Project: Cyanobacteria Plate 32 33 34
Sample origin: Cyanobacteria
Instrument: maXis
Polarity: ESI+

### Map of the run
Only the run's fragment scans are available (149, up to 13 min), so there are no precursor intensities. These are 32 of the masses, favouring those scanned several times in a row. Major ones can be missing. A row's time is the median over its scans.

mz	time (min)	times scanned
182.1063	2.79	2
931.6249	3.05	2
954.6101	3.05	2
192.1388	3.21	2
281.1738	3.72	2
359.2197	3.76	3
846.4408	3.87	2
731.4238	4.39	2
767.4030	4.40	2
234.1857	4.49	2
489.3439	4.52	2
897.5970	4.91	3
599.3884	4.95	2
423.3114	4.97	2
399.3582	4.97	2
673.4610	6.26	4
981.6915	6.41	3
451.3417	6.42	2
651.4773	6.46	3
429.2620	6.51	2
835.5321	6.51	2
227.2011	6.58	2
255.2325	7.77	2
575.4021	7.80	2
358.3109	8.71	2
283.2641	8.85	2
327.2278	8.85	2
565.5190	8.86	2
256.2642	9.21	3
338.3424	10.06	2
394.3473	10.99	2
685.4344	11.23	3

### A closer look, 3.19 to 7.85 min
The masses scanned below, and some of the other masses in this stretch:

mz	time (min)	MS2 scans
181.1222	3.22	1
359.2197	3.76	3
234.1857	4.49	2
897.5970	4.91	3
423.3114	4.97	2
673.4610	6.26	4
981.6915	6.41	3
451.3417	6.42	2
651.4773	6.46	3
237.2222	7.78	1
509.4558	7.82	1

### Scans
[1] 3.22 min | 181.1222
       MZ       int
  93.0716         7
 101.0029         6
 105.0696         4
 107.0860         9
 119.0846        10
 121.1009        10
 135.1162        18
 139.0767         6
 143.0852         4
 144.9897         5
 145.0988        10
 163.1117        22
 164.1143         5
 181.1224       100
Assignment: Likely formula C11H16O2 ([M+H]+, ion C11H17O2+). (p = 0.95).
Chance of each structure for C11H16O2 [M+H]+: Dihydroactinidiolide, CC1(C)CCCC2(C)OC(=O)C=C12: 0.41 | 3,6,6-trimethyl-4,5,7,7a-tetrahydro-1-benzofuran-2-one, CC1=C2CCC(C)(C)CC2OC1=O: 0.14 | 3,4-dimethyl-1-oxaspiro[4.5]dec-3-en-2-one, CC1=C(C)C2(CCCCC2)OC1=O: 0.12 | 5-(but-3-en-1-yl)-3-propylfuran-2(5H)-one, C=CCCC1C=C(CCC)C(=O)O1: 0.03 | not listed: 0.30
Peak assignments: m/z 105.0696 C8H9+ | m/z 107.0860 C8H11+ | m/z 119.0846 C9H11+ | m/z 121.1009 C9H13+ | m/z 135.1162 C10H15+ | m/z 163.1117 C11H15O+ | m/z 181.1224 C11H17O2+ (precursor)

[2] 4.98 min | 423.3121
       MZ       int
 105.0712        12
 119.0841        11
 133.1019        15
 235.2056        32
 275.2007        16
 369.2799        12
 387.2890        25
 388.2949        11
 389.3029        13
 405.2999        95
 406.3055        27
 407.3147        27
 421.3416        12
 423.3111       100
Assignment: The ion is C25H43O5+. (p = 0.98).
Peak assignments: m/z 133.1019 C10H13+ | m/z 235.2056 C16H27O+ | m/z 275.2007 C18H27O2+ | m/z 369.2799 C25H37O2+ | m/z 387.2890 C25H39O3+ | m/z 405.2999 C25H41O4+ | m/z 423.3111 C25H43O5+ (precursor)

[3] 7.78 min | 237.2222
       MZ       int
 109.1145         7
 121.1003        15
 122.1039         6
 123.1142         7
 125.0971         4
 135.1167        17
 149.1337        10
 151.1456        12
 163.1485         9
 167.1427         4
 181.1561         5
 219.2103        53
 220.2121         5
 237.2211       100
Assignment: The ion is C16H29O+. (p = 1.00).
Peak assignments: m/z 121.1003 C9H13+ | m/z 125.0971 C8H13O+ | m/z 135.1167 C10H15+ | m/z 163.1485 C12H19+ | m/z 167.1427 C11H19O+ | m/z 219.2103 C16H27+ | m/z 237.2211 C16H29O+ (precursor)

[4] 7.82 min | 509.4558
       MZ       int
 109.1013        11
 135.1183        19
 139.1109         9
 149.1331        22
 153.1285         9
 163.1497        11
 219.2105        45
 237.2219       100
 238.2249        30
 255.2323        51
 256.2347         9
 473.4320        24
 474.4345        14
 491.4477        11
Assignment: The ion is C32H61O4+. (p = 1.00).
Peak assignments: m/z 109.1013 C8H13+ | m/z 139.1109 C9H15O+ | m/z 149.1331 C11H17+ | m/z 219.2105 C16H27+ | m/z 237.2219 C16H29O+ | m/z 255.2323 C16H31O2+ | m/z 473.4320 C32H57O2+ | m/z 491.4477 C32H59O3+

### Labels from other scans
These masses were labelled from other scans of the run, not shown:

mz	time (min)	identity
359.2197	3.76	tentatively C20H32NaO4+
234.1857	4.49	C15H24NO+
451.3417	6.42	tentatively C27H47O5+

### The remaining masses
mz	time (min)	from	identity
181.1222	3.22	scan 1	probably C11H16O2 [M+H]+
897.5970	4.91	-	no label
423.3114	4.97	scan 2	C25H43O5+
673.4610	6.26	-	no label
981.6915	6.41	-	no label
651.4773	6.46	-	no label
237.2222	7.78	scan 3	C16H29O+
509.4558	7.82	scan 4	C32H61O4+